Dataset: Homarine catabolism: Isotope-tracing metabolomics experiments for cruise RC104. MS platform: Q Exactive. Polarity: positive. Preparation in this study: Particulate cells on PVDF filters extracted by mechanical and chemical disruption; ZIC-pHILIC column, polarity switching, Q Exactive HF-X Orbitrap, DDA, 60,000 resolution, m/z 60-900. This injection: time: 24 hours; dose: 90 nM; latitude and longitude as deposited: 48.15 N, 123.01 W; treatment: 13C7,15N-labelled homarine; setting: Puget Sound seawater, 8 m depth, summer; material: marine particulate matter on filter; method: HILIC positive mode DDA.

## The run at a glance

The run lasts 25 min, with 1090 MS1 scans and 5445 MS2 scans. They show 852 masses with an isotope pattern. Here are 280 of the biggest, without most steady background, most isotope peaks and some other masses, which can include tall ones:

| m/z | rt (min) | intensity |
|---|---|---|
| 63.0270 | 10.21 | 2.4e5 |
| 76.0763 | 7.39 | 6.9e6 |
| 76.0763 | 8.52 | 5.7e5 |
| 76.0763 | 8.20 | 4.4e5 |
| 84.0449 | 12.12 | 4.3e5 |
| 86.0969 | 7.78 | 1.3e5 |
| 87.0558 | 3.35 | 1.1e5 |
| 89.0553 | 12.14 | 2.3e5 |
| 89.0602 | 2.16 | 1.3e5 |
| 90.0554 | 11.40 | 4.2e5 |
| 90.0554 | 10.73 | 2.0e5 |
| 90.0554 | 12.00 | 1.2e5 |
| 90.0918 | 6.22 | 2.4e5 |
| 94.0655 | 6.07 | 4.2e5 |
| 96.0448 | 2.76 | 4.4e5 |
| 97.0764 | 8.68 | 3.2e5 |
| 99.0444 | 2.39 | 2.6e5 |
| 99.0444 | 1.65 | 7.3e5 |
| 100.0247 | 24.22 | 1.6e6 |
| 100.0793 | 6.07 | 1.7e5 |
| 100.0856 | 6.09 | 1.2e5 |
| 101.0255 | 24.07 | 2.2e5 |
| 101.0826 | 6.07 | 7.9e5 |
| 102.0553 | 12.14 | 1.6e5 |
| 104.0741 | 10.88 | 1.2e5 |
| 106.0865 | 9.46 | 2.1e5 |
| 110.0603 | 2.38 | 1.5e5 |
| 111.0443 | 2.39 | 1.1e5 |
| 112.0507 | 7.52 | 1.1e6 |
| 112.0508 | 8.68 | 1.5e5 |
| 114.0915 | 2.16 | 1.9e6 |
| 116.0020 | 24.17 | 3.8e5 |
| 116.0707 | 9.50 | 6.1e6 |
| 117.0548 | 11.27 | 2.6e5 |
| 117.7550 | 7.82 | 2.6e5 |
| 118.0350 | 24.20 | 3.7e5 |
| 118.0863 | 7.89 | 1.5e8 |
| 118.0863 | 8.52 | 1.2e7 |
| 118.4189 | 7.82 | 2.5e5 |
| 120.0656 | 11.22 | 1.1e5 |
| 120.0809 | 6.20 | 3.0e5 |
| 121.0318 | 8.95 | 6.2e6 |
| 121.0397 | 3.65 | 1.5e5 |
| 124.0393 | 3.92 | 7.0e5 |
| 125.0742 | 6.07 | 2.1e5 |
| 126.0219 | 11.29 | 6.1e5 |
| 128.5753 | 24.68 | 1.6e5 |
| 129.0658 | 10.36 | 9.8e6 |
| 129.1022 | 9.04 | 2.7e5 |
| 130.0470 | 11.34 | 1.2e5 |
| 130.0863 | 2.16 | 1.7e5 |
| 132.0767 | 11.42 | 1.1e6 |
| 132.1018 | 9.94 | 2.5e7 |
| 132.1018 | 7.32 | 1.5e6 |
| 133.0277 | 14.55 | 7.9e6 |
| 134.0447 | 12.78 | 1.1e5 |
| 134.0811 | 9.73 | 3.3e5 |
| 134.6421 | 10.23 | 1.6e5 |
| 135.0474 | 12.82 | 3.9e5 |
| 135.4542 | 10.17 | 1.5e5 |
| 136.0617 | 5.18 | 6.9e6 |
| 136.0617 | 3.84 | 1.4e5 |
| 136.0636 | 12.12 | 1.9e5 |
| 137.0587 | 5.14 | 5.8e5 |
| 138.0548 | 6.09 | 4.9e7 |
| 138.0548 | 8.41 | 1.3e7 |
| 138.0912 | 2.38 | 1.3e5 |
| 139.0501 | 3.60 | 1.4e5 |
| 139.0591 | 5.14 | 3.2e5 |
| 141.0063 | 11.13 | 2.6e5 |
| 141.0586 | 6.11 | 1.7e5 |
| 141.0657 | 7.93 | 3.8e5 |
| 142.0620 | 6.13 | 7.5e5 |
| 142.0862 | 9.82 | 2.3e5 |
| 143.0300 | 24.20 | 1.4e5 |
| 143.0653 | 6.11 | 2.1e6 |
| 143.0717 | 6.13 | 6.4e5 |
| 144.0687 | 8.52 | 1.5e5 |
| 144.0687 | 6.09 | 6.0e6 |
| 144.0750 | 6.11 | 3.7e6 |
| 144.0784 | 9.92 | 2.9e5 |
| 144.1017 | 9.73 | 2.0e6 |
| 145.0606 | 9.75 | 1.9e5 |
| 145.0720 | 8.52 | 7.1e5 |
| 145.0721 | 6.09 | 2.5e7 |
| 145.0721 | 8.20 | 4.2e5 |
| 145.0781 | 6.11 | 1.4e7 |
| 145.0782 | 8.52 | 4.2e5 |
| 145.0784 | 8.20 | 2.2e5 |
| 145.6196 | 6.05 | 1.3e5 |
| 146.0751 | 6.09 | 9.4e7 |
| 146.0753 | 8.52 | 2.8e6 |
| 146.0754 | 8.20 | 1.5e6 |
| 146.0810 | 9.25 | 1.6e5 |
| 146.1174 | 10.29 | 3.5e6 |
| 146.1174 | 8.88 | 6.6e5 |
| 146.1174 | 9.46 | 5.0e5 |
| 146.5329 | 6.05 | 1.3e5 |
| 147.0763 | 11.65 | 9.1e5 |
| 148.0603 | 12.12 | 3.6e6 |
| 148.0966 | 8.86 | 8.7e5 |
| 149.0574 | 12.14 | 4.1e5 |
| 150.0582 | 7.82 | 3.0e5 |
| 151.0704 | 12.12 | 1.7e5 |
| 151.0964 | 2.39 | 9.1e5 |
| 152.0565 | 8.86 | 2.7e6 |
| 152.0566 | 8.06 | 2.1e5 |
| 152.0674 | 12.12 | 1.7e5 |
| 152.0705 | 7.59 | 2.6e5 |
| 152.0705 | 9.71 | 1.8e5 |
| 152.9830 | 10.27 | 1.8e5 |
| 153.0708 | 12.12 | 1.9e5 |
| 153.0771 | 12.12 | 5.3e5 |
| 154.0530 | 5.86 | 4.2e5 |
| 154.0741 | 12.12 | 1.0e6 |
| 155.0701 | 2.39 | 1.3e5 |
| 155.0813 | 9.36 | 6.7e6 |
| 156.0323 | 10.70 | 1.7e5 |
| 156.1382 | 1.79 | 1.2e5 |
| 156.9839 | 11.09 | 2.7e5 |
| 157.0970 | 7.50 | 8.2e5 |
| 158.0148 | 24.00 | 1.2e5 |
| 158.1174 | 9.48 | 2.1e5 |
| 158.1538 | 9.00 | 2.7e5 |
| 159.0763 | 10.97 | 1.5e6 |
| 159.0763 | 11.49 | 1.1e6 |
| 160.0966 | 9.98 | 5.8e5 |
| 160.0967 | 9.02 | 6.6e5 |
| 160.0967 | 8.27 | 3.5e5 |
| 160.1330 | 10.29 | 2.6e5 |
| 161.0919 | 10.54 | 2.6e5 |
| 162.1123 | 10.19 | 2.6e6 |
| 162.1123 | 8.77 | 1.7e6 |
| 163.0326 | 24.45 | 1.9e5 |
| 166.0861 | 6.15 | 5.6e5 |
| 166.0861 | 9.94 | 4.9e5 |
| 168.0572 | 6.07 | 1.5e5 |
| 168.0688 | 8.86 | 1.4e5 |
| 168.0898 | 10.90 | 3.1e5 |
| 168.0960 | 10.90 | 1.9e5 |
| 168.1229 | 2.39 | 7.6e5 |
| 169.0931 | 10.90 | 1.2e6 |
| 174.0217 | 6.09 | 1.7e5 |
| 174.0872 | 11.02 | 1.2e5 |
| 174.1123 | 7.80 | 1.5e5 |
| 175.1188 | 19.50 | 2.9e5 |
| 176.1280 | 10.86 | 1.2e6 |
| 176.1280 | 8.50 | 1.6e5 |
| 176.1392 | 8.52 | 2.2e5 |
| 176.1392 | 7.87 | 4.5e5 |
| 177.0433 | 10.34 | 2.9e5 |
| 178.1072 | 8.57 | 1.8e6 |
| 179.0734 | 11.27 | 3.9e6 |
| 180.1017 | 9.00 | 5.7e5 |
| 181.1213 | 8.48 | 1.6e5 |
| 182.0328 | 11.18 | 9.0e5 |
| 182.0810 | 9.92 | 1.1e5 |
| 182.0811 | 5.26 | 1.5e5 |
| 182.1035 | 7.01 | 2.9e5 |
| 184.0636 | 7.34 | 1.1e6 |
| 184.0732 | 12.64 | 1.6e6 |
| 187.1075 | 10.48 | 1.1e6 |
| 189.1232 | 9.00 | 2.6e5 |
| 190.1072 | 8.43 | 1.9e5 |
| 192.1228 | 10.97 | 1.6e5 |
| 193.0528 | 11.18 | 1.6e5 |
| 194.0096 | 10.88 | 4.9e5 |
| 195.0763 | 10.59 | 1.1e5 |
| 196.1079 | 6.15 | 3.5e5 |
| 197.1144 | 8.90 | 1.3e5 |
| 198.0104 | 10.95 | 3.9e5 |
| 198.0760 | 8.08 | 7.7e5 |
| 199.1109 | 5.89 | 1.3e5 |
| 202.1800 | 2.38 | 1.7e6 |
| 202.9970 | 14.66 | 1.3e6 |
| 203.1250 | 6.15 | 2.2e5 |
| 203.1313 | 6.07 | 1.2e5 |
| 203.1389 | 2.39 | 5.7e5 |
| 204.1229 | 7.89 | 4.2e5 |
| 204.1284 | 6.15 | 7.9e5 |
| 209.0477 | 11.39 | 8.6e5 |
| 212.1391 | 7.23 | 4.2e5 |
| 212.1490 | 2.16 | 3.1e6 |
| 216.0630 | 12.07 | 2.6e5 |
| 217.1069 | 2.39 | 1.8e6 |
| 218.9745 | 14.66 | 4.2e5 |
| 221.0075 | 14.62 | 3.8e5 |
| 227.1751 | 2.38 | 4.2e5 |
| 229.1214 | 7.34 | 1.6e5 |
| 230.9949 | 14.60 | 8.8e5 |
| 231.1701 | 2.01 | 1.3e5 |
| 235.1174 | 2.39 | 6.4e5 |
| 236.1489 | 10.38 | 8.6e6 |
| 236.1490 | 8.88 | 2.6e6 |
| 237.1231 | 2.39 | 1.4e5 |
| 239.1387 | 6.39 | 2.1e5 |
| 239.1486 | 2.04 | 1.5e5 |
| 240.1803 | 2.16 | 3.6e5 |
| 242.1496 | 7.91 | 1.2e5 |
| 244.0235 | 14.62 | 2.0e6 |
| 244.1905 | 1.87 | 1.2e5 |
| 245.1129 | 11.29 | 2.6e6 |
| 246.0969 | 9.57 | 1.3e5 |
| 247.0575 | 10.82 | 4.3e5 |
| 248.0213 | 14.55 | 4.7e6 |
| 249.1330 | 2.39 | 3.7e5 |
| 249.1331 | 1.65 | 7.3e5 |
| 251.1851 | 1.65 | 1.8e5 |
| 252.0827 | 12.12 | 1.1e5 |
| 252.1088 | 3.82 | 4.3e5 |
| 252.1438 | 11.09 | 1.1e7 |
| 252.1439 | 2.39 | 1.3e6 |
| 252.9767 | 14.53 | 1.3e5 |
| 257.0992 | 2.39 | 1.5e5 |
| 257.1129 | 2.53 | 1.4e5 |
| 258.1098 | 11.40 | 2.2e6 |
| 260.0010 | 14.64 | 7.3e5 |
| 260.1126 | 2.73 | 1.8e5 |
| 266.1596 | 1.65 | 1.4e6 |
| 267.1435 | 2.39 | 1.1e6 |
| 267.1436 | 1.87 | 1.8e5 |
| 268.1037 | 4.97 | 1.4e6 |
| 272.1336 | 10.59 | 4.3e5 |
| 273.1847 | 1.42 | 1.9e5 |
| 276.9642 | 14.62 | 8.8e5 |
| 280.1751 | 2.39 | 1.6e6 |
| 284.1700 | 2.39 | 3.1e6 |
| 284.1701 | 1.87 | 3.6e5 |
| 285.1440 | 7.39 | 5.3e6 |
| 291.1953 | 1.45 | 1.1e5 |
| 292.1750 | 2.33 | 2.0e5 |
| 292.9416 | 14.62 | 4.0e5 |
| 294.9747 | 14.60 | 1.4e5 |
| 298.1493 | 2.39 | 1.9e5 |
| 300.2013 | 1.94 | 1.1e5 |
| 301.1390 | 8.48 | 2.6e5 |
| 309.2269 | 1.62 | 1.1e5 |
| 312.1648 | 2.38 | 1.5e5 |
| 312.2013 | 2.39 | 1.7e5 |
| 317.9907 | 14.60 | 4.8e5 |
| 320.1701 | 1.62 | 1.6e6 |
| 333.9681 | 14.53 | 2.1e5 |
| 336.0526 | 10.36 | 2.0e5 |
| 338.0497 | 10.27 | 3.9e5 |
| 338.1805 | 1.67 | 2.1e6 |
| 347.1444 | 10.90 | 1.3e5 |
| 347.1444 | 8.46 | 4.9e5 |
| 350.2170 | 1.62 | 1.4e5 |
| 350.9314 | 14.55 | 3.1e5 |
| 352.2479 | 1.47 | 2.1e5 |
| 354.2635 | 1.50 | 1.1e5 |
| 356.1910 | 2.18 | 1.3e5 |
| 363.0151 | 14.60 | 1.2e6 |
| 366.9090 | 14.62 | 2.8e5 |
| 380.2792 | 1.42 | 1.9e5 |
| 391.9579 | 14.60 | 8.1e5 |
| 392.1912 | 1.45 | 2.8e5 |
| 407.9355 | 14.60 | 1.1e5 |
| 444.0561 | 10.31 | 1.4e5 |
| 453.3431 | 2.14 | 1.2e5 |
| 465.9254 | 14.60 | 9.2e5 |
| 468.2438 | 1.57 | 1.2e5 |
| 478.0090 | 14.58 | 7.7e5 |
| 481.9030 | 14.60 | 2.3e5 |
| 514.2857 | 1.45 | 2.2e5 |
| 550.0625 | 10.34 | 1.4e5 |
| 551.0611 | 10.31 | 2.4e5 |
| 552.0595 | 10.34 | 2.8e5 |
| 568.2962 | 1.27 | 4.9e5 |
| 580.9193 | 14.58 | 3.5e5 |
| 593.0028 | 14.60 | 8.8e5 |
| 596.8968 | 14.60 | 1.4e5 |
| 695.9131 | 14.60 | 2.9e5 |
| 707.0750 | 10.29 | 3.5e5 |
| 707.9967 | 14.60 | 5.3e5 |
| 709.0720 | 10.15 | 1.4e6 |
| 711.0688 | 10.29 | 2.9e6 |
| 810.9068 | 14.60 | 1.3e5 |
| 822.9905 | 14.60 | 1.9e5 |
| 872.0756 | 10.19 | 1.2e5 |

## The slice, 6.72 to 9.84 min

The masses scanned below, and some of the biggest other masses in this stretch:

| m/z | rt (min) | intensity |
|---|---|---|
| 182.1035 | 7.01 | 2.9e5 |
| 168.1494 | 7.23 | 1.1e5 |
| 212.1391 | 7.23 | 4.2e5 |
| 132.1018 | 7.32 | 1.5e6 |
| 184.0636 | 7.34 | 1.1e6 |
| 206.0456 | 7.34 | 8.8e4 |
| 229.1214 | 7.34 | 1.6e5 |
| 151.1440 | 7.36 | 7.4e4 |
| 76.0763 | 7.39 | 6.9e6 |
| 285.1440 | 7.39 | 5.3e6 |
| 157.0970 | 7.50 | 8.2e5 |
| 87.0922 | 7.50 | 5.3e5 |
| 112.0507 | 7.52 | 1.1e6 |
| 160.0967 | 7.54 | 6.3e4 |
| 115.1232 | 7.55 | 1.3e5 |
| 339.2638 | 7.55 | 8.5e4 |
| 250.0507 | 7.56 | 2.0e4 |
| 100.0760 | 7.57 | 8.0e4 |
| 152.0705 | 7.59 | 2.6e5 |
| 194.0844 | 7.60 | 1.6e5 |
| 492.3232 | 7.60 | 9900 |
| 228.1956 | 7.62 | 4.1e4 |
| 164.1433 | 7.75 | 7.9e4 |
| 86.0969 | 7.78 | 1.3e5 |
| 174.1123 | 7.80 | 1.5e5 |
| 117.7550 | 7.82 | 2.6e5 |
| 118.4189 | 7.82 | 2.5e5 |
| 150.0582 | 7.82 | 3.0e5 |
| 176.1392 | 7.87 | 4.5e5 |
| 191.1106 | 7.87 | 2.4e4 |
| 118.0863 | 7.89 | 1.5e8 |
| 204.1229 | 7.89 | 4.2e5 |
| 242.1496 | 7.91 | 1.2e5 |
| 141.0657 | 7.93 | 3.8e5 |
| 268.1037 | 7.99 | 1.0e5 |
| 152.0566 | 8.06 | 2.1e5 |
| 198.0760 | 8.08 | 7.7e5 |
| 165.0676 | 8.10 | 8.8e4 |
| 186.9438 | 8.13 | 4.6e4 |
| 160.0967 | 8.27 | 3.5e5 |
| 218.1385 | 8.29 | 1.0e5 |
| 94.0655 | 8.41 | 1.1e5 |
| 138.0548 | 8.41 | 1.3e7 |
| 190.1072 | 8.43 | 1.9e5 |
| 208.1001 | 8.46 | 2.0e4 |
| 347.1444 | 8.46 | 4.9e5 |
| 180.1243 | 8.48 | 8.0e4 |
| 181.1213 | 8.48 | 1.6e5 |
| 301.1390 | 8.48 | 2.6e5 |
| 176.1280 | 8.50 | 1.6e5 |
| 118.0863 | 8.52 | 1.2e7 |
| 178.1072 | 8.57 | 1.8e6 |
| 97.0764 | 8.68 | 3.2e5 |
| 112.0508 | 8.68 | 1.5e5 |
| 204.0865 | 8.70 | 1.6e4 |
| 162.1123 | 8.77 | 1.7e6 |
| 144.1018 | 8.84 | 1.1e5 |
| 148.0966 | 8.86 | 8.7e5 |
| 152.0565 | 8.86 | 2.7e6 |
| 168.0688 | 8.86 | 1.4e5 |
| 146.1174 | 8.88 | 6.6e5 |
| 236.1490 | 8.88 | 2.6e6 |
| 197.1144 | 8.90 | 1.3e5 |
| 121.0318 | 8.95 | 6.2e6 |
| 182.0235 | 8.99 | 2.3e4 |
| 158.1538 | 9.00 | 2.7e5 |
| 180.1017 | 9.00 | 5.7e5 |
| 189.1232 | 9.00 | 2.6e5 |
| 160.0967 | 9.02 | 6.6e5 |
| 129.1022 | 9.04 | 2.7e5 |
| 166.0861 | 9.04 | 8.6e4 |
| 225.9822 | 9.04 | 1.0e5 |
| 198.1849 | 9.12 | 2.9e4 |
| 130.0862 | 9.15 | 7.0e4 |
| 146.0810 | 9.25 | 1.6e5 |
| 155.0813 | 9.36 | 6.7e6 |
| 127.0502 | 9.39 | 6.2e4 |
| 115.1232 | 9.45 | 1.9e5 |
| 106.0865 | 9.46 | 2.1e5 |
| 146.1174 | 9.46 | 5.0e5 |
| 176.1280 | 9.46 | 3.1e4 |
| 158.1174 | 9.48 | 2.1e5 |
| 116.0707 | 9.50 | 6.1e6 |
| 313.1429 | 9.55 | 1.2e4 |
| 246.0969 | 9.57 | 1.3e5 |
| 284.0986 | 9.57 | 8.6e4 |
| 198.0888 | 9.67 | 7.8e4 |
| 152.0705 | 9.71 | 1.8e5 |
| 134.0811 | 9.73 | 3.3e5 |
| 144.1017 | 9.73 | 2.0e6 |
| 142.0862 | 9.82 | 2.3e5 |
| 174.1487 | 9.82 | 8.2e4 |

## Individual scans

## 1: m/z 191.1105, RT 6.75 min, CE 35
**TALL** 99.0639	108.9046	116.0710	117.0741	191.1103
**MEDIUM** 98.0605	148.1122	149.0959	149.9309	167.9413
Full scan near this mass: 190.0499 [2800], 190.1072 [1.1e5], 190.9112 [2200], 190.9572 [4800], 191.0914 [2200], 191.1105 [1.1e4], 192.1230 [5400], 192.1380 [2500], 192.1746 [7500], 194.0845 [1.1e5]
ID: The ion is C8H16NO4+. What was isolated is the M+1 isotope of that ion.

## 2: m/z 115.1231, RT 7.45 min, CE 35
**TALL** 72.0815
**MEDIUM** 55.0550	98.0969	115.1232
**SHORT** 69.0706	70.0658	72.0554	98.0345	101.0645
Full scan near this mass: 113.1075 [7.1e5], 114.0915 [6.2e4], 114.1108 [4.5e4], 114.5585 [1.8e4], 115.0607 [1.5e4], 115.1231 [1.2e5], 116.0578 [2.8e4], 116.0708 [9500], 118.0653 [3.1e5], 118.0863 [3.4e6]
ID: C6H15N2+; most likely C6H14N2 as [M+H]+. No structure assigned.
Candidates for C6H14N2 [M+H]+, with the chance of each:
2,4,5-trimethylimidazolidine, CC1NC(C)C(C)N1 (0.05)
2-methyl-1,3-diazepane, CC1NCCCCN1 (0.04)
N'-ethenylbutane-1,4-diamine, C=CNCCCCN (0.04)
2-(aziridin-1-yl)-2-methylpropan-1-amine, CC(C)(CN)N1CC1 (0.03)
something else (0.84)
Peaks:
m/z 115.1232 C6H15N2+ precursor
m/z 98.0969 C6H12N+ (loss of NH3)
m/z 72.0815 C4H10N+ (loss of C2H5N)
m/z 70.0658 C4H8N+ (loss of C2H7N)
m/z 55.0550 C4H7+ (loss of C2H8N2)

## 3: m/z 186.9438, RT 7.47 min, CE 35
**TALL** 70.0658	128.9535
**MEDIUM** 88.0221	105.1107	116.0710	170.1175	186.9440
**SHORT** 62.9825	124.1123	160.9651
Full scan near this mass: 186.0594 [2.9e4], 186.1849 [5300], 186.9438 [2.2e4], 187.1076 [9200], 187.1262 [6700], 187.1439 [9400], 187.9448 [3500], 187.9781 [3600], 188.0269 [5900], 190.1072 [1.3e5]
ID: Likely inorganic or metal-containing ion. The spectrum may be mixed.

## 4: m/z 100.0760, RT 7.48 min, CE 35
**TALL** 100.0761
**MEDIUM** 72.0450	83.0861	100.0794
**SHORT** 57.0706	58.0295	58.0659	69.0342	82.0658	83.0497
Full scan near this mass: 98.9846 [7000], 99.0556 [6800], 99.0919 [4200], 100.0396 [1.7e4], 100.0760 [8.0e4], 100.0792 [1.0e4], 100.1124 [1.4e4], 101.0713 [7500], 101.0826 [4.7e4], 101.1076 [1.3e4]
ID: C5H10NO+; most likely C5H9NO as [M+H]+. No structure assigned.
Candidates for C5H9NO [M+H]+, with the chance of each:
Butyl isocyanate, CCCCN=C=O (0.16)
4-ethylazetidin-2-one, CCC1CC(=O)N1 (0.07)
something else (0.77)
Peaks:
m/z 100.0761 C5H10NO+ precursor
m/z 83.0497 C5H7O+ (loss of NH3)
m/z 82.0658 C5H8N+ (loss of H2O)
m/z 72.0450 C3H6NO+ (loss of C2H4)
m/z 69.0342 C4H5O+ (loss of CH5N)
m/z 58.0659 C3H8N+ (loss of C2H2O)
m/z 58.0295 C2H4NO+ (loss of C3H6)
m/z 57.0706 C4H9+ (loss of HNCO)

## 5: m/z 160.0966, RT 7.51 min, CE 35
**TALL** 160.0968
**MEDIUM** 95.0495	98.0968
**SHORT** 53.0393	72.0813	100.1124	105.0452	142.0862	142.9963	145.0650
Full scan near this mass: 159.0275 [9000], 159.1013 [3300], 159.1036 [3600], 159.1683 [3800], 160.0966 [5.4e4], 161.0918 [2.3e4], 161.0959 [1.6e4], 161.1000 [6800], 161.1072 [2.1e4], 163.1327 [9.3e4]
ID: C7H14NO3+; most likely C7H13NO3 as [M+H]+. No structure assigned.
Candidates for C7H13NO3 [M+H]+, with the chance of each:
Betonicine, C[N+]1(C)CC(O)CC1C(=O)[O-] (0.18)
3-hydroxy-1,1-dimethylpyrrolidin-1-ium-2-carboxylate, C[N+]1(C)CCC(O)C1C(=O)[O-] (0.03)
something else (0.79)
Peaks:
m/z 160.0968 C7H14NO3+ precursor
m/z 142.0862 C7H12NO2+ (loss of H2O)
m/z 98.0968 C6H12N+ (loss of CH2O3)
m/z 95.0495 C6H7O+
m/z 72.0813 C4H10N+ (loss of C3H4O3)
m/z 53.0393 C4H5+

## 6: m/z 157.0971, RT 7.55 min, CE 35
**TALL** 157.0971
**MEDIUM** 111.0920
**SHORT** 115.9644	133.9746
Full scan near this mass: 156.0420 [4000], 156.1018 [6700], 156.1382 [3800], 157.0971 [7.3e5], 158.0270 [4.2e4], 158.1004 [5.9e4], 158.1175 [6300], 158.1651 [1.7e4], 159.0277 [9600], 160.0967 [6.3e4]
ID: C7H13N2O2+; most likely C7H12N2O2 as [M+H]+. No structure assigned.
Candidates for C7H12N2O2 [M+H]+, with the chance of each:
2-ethyl-1,4,5,6-tetrahydropyrimidine-6-carboxylic acid, CCC1=NCCC(C(=O)O)N1 (0.09)
4-Homoectoine, CC1=NCCCC(C(=O)O)N1 (0.07)
2-(3,4-dihydro-2H-pyrrol-5-ylamino)propanoic acid, CC(NC1=NCCC1)C(=O)O (0.05)
something else (0.79)
Peaks:
m/z 157.0971 C7H13N2O2+ precursor
m/z 111.0920 C6H11N2+ (loss of CH2O2)

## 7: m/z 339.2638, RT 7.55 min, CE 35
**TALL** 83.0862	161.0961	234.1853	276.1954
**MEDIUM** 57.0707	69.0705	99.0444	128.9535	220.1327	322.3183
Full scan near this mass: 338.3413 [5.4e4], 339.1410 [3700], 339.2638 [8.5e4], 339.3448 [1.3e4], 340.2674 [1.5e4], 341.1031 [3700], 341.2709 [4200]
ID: Small ions: 161.0961 C11H13O+, 99.0444 C5H7O2+, 83.0862 C6H11+, 69.0705 C5H9+.

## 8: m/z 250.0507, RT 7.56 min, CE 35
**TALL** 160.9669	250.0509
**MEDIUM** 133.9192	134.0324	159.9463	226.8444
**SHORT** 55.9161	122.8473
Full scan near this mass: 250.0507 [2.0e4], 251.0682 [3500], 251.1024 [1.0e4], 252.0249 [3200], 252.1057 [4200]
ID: The ion is C7H17KNO4S+. Another ion of the same compound would help confirm this.

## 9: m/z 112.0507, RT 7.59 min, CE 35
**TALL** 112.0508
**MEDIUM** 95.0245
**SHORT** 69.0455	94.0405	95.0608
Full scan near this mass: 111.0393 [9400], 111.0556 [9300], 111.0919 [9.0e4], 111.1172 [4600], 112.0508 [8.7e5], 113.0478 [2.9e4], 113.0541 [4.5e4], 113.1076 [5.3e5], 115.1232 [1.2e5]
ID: [M+H]+ of C4H5N3O, probably Cytosine, N=c1ccnc(O)[nH]1. Class: Diazines.
Candidates for C4H5N3O [M+H]+, with the chance of each:
Cytosine, N=c1ccnc(O)[nH]1 (0.71)
something else (0.29)
Peaks:
m/z 112.0508 C4H6N3O+ precursor
m/z 95.0245 C4H3N2O+ (loss of NH3)
m/z 94.0405 C4H4N3+ (loss of H2O)
m/z 69.0455 C3H5N2+ (loss of HNCO)

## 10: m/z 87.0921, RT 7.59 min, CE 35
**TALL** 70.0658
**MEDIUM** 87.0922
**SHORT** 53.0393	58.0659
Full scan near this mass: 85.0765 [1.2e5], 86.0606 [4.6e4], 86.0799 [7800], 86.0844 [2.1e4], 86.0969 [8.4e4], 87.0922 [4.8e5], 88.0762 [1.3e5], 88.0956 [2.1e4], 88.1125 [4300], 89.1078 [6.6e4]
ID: C4H11N2+; most likely C4H10N2 as [M+H]+. No structure assigned.
Candidates for C4H10N2 [M+H]+, with the chance of each:
2-methylprop-1-ene-1,1-diamine, CC(C)=C(N)N (0.11)
1-imino-2-methylpropan-2-amine, CC(C)(N)C=N (0.04)
but-3-ene-1,1-diamine, C=CCC(N)N (0.04)
2-(methylideneamino)propan-2-amine, C=NC(C)(C)N (0.04)
pyrrolidin-3-amine, NC1CCNC1 (0.03)
something else (0.74)
Peaks:
m/z 87.0922 C4H11N2+ precursor
m/z 70.0658 C4H8N+ (loss of NH3)

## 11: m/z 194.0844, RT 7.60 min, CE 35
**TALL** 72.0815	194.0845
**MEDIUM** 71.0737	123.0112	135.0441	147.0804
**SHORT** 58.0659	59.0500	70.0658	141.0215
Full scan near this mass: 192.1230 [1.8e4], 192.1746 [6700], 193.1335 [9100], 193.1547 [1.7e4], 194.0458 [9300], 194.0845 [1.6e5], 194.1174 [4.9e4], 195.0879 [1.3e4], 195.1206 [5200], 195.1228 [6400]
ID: Tentative composition C7H16NO3S+.
Peaks:
m/z 194.0845 C7H16NO3S+ precursor
m/z 123.0112 C3H7O3S+ (loss of C4H9N)
m/z 72.0815 C4H10N+
m/z 58.0659 C3H8N+

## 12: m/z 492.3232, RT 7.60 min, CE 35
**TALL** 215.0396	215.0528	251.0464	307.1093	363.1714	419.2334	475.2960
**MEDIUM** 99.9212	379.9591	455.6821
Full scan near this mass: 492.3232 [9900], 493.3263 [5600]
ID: The ion is C28H47NO4P+. A better scan would help confirm this. Much of the strong signal is not assigned to this ion.

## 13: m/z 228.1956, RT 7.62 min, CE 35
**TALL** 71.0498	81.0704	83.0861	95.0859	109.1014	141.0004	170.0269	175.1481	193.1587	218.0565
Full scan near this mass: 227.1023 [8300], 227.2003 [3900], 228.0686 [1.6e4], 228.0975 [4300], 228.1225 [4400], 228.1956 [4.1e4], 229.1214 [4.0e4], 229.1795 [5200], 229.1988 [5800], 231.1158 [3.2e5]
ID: The ion is C13H26NO2+.
Peaks:
m/z 193.1587 C13H21O+ (loss of H2O + NH3)
m/z 175.1481 C13H19+ (loss of 2 H2O + NH3)
m/z 109.1014 C8H13+
m/z 95.0859 C7H11+
m/z 83.0861 C6H11+
m/z 81.0704 C6H9+
m/z 71.0498 C4H7O+

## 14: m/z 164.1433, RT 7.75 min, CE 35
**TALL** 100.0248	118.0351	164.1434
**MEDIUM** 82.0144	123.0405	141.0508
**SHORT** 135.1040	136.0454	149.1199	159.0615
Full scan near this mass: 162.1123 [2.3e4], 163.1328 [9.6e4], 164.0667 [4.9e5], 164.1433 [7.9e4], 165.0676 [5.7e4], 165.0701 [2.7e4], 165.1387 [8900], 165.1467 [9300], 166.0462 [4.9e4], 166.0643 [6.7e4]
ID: Tentative composition C11H18N+. The call may need more than this one scan. Much of the strong signal is not assigned to this ion. The spectrum may be mixed.

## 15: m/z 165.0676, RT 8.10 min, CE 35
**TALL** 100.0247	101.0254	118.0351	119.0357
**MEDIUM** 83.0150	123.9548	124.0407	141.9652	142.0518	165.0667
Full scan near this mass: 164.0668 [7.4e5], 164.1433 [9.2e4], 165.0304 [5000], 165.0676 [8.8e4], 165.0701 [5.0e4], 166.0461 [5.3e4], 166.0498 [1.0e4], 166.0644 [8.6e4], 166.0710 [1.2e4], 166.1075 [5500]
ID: Not annotated.

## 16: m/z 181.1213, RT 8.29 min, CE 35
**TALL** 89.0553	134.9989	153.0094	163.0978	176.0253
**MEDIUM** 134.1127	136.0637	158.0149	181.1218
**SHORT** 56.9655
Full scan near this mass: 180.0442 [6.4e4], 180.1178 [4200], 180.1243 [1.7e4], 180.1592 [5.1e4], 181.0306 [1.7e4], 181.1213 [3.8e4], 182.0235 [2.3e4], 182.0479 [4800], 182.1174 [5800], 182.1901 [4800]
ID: Mass differences fit C2H7N to 136.0637.

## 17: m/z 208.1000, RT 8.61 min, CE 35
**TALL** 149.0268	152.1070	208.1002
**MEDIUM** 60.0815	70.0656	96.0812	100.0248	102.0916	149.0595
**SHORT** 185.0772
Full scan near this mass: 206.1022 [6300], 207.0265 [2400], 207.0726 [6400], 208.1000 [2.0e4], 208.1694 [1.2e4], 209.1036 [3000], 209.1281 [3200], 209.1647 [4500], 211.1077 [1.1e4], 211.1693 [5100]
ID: Tentative composition C8H18NO3S+.

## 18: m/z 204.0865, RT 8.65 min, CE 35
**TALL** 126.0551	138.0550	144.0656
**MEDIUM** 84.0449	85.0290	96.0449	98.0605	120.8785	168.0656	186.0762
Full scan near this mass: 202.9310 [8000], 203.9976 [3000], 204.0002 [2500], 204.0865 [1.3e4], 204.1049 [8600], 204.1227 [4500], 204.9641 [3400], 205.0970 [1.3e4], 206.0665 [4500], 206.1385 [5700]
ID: [M+H-H2O]+ of C8H15NO6; probably N-acetylglucosamine, CC(=O)NC1C(O)OC(CO)C(O)C1O or a near isomer. Class: Organooxygen compounds. The spectrum may be mixed.
Candidates for C8H15NO6 [M+H-H2O]+, with the chance of each:
N-acetylglucosamine, CC(=O)NC1C(O)OC(CO)C(O)C1O (0.44)
N-Acetyl-D-Mannosamine, CC(=O)NC(C=O)C(O)C(O)C(O)CO (0.05)
something else (0.51)
Peaks:
m/z 186.0762 C8H12NO4+ (loss of H2O)
m/z 168.0656 C8H10NO3+ (loss of 2 H2O)
m/z 144.0656 C6H10NO3+ (loss of C2H4O2)
m/z 138.0550 C7H8NO2+
m/z 126.0551 C6H8NO2+ (loss of C2H6O3)
m/z 98.0605 C5H8NO+
m/z 96.0449 C5H6NO+
m/z 85.0290 C4H5O2+
m/z 84.0449 C4H6NO+

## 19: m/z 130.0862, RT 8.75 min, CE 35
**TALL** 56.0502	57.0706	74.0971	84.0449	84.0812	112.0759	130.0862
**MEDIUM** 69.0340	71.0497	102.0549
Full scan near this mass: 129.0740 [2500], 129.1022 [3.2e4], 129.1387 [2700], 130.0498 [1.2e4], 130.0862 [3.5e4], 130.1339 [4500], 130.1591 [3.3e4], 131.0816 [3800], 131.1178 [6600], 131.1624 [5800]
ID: C6H12NO2+; most likely C6H11NO2 as [M+H]+. No structure assigned. A better scan would help confirm this. The spectrum may be mixed.
Peaks:
m/z 130.0862 C6H12NO2+ precursor
m/z 112.0759 C6H10NO+ (loss of H2O)
m/z 102.0549 C4H8NO2+ (loss of C2H4)
m/z 84.0812 C5H10N+ (loss of CH2O2)
m/z 84.0449 C4H6NO+ (loss of C2H6O)
m/z 74.0971 C4H12N+ (loss of C2O2)
m/z 71.0497 C4H7O+ (loss of C2H5NO)
m/z 69.0340 C4H5O+ (loss of C2H7NO)
m/z 57.0706 C4H9+ (loss of C2H3NO2)
m/z 56.0502 C3H6N+ (loss of C3H6O2)

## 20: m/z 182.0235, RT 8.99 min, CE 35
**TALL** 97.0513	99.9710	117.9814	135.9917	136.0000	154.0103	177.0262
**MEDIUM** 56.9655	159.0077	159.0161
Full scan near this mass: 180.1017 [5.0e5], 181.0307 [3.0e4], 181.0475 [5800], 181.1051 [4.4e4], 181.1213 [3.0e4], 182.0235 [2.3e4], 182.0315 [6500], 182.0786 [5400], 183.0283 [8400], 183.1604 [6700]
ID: Unknown.

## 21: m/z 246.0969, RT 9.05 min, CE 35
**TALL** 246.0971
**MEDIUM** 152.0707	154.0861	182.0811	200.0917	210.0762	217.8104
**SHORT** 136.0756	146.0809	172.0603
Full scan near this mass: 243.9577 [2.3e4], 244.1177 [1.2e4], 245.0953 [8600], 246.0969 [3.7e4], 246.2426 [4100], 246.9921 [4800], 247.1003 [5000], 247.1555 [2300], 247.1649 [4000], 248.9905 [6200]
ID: C10H16NO6+; most likely C10H15NO6 as [M+H]+. No structure assigned. Class: Carboxylic acids and derivatives.
Candidates for C10H15NO6 [M+H]+, with the chance of each:
Mycosporine glycine, COC1=C(NCC(=O)O)CC(O)(CO)CC1=O (0.30)
something else (0.70)
Peaks:
m/z 246.0971 C10H16NO6+ precursor
m/z 210.0762 C10H12NO4+ (loss of 2 H2O)
m/z 200.0917 C9H14NO4+ (loss of CH2O2)
m/z 182.0811 C9H12NO3+ (loss of CH2O2 + H2O)
m/z 172.0603 C7H10NO4+ (loss of C3H6O2)
m/z 154.0861 C8H12NO2+ (loss of C2H4O4)
m/z 152.0707 C8H10NO2+ (loss of C2H6O4)
m/z 146.0809 C6H12NO3+
m/z 136.0756 C8H10NO+

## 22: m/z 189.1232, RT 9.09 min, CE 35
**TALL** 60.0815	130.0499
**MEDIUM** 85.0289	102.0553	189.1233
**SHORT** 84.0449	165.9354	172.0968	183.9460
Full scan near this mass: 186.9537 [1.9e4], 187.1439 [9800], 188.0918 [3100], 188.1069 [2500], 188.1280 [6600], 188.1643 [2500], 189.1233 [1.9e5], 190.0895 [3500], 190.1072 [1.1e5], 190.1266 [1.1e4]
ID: The ion is C8H17N2O3+.
Peaks:
m/z 189.1233 C8H17N2O3+ precursor
m/z 130.0499 C5H8NO3+ (loss of C3H9N)
m/z 102.0553 C4H8NO2+ (loss of C4H9NO)
m/z 85.0289 C4H5O2+
m/z 84.0449 C4H6NO+
m/z 60.0815 C3H10N+

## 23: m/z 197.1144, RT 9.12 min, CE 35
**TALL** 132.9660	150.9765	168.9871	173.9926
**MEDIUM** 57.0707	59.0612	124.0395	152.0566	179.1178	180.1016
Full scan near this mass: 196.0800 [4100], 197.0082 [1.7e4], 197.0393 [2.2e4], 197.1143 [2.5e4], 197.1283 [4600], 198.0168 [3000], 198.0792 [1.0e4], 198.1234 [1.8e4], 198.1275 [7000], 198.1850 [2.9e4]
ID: Small ions: 124.0395 C6H6NO2+. The spectrum may be mixed.

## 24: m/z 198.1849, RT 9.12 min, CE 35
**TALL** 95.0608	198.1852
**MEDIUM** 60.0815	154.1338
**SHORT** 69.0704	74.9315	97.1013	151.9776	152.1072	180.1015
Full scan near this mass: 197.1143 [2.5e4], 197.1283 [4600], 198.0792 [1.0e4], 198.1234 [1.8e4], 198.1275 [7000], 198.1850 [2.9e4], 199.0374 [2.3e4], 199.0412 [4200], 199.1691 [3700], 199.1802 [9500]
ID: Tentative composition C12H24NO+. The spectrum may be mixed.

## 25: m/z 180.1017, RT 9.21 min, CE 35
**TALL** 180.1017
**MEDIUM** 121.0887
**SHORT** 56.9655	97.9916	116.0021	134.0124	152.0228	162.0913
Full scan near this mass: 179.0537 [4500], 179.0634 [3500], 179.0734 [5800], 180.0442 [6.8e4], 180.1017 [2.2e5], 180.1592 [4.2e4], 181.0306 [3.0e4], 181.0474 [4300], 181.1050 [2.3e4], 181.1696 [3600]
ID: The ion is C10H14NO2+.
Peaks:
m/z 180.1017 C10H14NO2+ precursor
m/z 162.0913 C10H12NO+ (loss of H2O)
m/z 121.0887 C8H11N+•

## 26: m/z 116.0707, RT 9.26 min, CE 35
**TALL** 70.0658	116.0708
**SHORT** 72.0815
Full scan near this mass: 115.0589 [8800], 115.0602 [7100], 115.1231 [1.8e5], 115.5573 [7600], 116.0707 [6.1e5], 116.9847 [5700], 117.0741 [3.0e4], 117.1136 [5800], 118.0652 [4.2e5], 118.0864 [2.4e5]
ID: The ion is C5H10NO2+. Class: Carboxylic acids and derivatives.
Candidates for C5H9NO2 [M+H]+, with the chance of each:
Proline, O=C(O)C1CCCN1 (0.36)
something else (0.64)
Peaks:
m/z 116.0708 C5H10NO2+ precursor
m/z 70.0658 C4H8N+ (loss of CH2O2)

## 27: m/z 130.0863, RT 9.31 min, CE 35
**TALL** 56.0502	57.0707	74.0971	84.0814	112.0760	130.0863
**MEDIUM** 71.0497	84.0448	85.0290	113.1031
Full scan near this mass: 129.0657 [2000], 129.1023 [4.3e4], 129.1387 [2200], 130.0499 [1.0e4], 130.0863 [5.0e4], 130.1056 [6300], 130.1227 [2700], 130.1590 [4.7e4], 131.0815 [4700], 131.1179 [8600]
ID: C6H12NO2+; most likely C6H11NO2 as [M+H]+. No structure assigned. Class: Carboxylic acids and derivatives.
Peaks:
m/z 130.0863 C6H12NO2+ precursor
m/z 112.0760 C6H10NO+ (loss of H2O)
m/z 85.0290 C4H5O2+ (loss of C2H7N)
m/z 84.0814 C5H10N+ (loss of CH2O2)
m/z 84.0448 C4H6NO+ (loss of C2H6O)
m/z 74.0971 C4H12N+ (loss of C2O2)
m/z 71.0497 C4H7O+ (loss of C2H5NO)
m/z 57.0707 C4H9+ (loss of C2H3NO2)
m/z 56.0502 C3H6N+ (loss of C3H6O2)

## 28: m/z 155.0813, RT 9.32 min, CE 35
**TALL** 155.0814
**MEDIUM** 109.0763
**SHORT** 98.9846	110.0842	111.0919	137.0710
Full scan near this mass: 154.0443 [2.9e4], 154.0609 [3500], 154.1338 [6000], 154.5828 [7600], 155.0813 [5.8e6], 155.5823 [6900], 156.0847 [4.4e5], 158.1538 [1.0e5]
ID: The ion is C7H11N2O2+.
Candidates for C7H10N2O2 [M+H]+, with the chance of each:
2-(3,5-dimethylimidazol-4-yl)acetic acid, Cc1ncn(C)c1CC(=O)O (0.09)
2-(2,3-dimethylimidazol-4-yl)acetic acid, Cc1ncc(CC(=O)O)n1C (0.03)
something else (0.88)
Peaks:
m/z 155.0814 C7H11N2O2+ precursor
m/z 137.0710 C7H9N2O+ (loss of H2O)
m/z 111.0919 C6H11N2+ (loss of CO2)
m/z 109.0763 C6H9N2+ (loss of CH2O2)

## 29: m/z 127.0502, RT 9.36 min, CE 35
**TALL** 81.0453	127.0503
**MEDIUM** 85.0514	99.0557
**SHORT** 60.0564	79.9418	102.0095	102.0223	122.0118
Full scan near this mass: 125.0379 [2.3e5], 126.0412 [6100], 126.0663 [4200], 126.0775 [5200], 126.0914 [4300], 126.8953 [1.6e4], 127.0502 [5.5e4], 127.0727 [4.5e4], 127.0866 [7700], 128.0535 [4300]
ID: [M+H]+ of C5H6N2O2, probably 4-imidazoleacetic acid, O=C(O)Cc1cnc[nH]1. The spectrum may be mixed.
Candidates for C5H6N2O2 [M+H]+, with the chance of each:
4-imidazoleacetic acid, O=C(O)Cc1cnc[nH]1 (0.77)
something else (0.23)
Peaks:
m/z 127.0503 C5H7N2O2+ precursor
m/z 99.0557 C4H7N2O+ (loss of CO)
m/z 81.0453 C4H5N2+ (loss of CH2O2)

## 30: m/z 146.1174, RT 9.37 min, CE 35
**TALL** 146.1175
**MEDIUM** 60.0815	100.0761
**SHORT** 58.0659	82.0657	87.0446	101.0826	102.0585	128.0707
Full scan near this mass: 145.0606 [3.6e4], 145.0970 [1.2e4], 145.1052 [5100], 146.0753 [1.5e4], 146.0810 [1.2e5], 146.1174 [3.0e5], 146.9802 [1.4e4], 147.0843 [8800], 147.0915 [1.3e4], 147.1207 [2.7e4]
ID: The ion is C7H16NO2+.
Candidates for C7H16NO2 [M]+, with the chance of each:
Acetylcholine, CC(=O)OCC[N+](C)(C)C (0.40)
Deoxycarnitine, C[N+](C)(C)CCCC(=O)O (0.13)
something else (0.47)
Peaks:
m/z 146.1175 C7H16NO2+ precursor
m/z 100.0761 C5H10NO+ (loss of C2H6O)
m/z 87.0446 C4H7O2+ (loss of C3H9N)
m/z 82.0657 C5H8N+
m/z 60.0815 C3H10N+ (loss of C4H6O2)
m/z 58.0659 C3H8N+ (loss of C4H8O2)

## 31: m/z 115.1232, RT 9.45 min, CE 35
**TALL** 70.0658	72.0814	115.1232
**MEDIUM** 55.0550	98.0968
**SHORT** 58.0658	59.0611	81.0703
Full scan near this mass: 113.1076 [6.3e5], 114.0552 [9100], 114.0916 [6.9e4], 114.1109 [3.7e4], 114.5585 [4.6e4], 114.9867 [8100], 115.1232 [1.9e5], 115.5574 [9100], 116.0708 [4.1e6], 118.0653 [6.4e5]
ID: C6H15N2+; most likely C6H14N2 as [M+H]+. No structure assigned. Class: Organonitrogen compounds.
Peaks:
m/z 115.1232 C6H15N2+ precursor
m/z 98.0968 C6H12N+ (loss of NH3)
m/z 72.0814 C4H10N+ (loss of C2H5N)
m/z 70.0658 C4H8N+ (loss of C2H7N)
m/z 55.0550 C4H7+ (loss of C2H8N2)

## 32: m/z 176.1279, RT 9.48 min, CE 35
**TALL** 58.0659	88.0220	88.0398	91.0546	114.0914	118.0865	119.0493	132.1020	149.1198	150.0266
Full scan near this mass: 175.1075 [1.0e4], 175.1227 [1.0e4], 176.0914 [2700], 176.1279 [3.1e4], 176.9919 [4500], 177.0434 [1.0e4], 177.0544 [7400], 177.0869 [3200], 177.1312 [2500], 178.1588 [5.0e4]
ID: The ion is C8H18NO3+.
Peaks:
m/z 132.1020 C6H14NO2+ (loss of C2H4O)
m/z 118.0865 C5H12NO2+ (loss of C3H6O)
m/z 114.0914 C6H12NO+ (loss of C2H6O2)
m/z 91.0546 C7H7+
m/z 88.0398 C3H6NO2+ (loss of C5H12O)
m/z 58.0659 C3H8N+

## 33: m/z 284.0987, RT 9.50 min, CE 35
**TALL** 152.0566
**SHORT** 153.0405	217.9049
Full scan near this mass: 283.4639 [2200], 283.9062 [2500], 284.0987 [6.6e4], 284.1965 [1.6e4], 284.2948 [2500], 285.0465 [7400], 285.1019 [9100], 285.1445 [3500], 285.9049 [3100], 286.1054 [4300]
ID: The ion is C10H14N5O5+.
Candidates for C10H13N5O5 [M+H]+, with the chance of each:
Guanosine, Nc1nc2c(ncn2C2OC(CO)C(O)C2O)c(=O)[nH]1 (0.36)
Crotonoside, Nc1nc(O)nc2c1ncn2C1OC(CO)C(O)C1O (0.05)
something else (0.59)
Peaks:
m/z 152.0566 C5H6N5O+

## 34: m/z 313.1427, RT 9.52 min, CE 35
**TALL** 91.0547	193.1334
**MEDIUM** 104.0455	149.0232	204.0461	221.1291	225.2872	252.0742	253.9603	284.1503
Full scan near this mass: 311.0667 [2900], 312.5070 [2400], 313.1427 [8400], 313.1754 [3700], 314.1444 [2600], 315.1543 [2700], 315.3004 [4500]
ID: Tentative composition C19H21O4+. The call may need more than this one scan.
Candidates for C19H20O4 [M+H]+, with the chance of each:
Benzyl butyl phthalate, CCCCOC(=O)c1ccccc1C(=O)OCc1ccccc1 (0.53)
something else (0.47)
Peaks:
m/z 149.0232 C8H5O3+
m/z 91.0547 C7H7+

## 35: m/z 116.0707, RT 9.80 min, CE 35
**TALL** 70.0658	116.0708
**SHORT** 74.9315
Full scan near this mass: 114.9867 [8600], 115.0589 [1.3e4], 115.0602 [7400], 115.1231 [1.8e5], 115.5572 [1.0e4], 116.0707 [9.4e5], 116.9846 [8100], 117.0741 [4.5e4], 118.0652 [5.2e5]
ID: The ion is C5H10NO2+.
Candidates for C5H9NO2 [M+H]+, with the chance of each:
Proline, O=C(O)C1CCCN1 (0.18)
Allylglycine, C=CCC(N)C(=O)O (0.03)
something else (0.79)
Peaks:
m/z 116.0708 C5H10NO2+ precursor
m/z 70.0658 C4H8N+ (loss of CH2O2)

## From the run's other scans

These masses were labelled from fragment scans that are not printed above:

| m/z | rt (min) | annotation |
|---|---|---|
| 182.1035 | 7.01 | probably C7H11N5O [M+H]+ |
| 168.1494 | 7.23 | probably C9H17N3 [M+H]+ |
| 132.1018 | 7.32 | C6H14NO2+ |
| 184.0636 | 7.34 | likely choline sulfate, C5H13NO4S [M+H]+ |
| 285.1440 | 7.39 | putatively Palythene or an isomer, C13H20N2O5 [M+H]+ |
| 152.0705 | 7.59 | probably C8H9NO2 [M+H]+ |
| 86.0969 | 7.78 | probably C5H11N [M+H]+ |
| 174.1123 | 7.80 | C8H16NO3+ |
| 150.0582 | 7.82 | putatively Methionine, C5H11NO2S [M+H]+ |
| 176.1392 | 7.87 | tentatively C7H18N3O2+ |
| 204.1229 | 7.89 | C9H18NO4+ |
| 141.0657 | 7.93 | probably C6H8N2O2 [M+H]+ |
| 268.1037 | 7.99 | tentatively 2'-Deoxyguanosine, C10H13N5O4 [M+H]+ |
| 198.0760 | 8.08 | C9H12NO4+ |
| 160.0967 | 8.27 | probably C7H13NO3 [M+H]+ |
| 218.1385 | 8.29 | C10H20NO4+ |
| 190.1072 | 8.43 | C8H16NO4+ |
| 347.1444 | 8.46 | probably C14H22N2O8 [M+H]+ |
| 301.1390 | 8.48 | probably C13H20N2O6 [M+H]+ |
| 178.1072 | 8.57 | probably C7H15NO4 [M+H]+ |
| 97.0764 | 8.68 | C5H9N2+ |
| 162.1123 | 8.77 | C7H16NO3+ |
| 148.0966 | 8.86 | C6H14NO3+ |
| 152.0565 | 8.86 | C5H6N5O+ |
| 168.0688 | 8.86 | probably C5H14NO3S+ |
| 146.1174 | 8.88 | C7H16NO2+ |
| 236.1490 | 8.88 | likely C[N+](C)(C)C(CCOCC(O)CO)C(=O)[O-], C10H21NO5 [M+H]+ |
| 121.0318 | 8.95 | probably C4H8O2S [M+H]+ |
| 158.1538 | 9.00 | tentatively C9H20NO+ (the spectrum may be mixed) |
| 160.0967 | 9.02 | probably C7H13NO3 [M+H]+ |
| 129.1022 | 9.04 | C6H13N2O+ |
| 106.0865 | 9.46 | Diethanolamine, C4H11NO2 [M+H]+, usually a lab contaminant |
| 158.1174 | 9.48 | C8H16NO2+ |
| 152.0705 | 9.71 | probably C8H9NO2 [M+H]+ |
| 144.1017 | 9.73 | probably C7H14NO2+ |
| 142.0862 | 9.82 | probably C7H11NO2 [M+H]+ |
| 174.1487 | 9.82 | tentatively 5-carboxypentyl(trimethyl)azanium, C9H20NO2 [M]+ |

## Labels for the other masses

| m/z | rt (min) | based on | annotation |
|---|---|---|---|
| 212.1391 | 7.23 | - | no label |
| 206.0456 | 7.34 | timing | probably [M+Na]+ of the molecule that gives 184.0636 (likely choline sulfate) |
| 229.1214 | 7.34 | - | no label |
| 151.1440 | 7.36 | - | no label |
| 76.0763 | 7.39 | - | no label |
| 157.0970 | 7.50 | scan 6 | probably C7H12N2O2 [M+H]+ |
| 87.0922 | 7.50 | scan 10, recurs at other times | probably C4H10N2 [M+H]+ (perhaps background, or a peak's tail) |
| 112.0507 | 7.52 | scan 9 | likely Cytosine, C4H5N3O [M+H]+ |
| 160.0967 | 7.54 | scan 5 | probably C7H13NO3 [M+H]+ |
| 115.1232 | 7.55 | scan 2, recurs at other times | probably C6H14N2 [M+H]+ (perhaps background, or a peak's tail) |
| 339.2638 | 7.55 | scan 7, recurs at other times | no label (perhaps background, or a peak's tail) |
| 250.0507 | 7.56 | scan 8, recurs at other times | probably C7H17KNO4S+ (perhaps background, or a peak's tail) |
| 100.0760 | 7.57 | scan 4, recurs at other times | probably C5H9NO [M+H]+ (perhaps background, or a peak's tail) |
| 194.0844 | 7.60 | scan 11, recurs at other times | tentatively C7H16NO3S+ (perhaps background, or a peak's tail) |
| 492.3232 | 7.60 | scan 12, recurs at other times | probably C28H47NO4P+ (the spectrum may be mixed) (perhaps background, or a peak's tail) |
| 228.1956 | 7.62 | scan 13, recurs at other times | C13H26NO2+ (perhaps background, or a peak's tail) |
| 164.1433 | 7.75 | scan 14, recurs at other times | tentatively C11H18N+ (the spectrum may be mixed) (perhaps background, or a peak's tail) |
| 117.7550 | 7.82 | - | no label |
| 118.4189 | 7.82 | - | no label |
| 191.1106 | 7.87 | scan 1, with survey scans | probably an isotope peak of 190.1072 |
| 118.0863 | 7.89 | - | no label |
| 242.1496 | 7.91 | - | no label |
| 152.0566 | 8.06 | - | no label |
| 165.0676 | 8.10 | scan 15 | no label |
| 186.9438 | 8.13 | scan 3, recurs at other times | probably an inorganic or metal-containing ion (perhaps background, or a peak's tail) |
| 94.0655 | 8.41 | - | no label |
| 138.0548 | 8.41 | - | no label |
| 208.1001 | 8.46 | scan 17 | tentatively C8H18NO3S+ |
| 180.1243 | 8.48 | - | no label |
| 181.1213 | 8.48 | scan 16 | no label |
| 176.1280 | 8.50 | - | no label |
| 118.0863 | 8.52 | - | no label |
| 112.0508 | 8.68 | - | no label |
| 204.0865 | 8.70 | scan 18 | likely N-acetylglucosamine or an isomer, C8H15NO6 [M+H-H2O]+ (the spectrum may be mixed) |
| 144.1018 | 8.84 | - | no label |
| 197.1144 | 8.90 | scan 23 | no label |
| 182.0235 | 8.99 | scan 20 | no label |
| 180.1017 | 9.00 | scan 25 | C10H14NO2+ |
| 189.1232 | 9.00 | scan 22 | C8H17N2O3+ |
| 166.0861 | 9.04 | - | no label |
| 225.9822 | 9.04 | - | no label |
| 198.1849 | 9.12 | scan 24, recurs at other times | tentatively C12H24NO+ (the spectrum may be mixed) (perhaps background, or a peak's tail) |
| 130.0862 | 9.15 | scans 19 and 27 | probably C6H11NO2 [M+H]+ (the spectrum may be mixed) |
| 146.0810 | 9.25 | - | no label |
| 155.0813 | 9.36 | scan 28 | C7H11N2O2+ |
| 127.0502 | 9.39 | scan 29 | likely 4-imidazoleacetic acid, C5H6N2O2 [M+H]+ (the spectrum may be mixed) |
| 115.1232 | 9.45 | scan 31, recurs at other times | probably C6H14N2 [M+H]+ (perhaps background, or a peak's tail) |
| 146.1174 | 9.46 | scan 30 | C7H16NO2+ |
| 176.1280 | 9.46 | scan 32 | C8H18NO3+ |
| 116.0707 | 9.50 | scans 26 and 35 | C5H10NO2+ |
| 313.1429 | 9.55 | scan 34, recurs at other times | tentatively C19H21O4+ (perhaps background, or a peak's tail) |
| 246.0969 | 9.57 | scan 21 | probably C10H15NO6 [M+H]+ |
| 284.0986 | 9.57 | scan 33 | C10H14N5O5+ |
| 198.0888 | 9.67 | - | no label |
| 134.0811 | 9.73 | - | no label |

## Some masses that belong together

- At 7.34 min, 2 masses probably come from one molecule, likely choline sulfate (C5H13NO4S): 184.0636 [M+H]+ and 206.0456 [M+Na]+.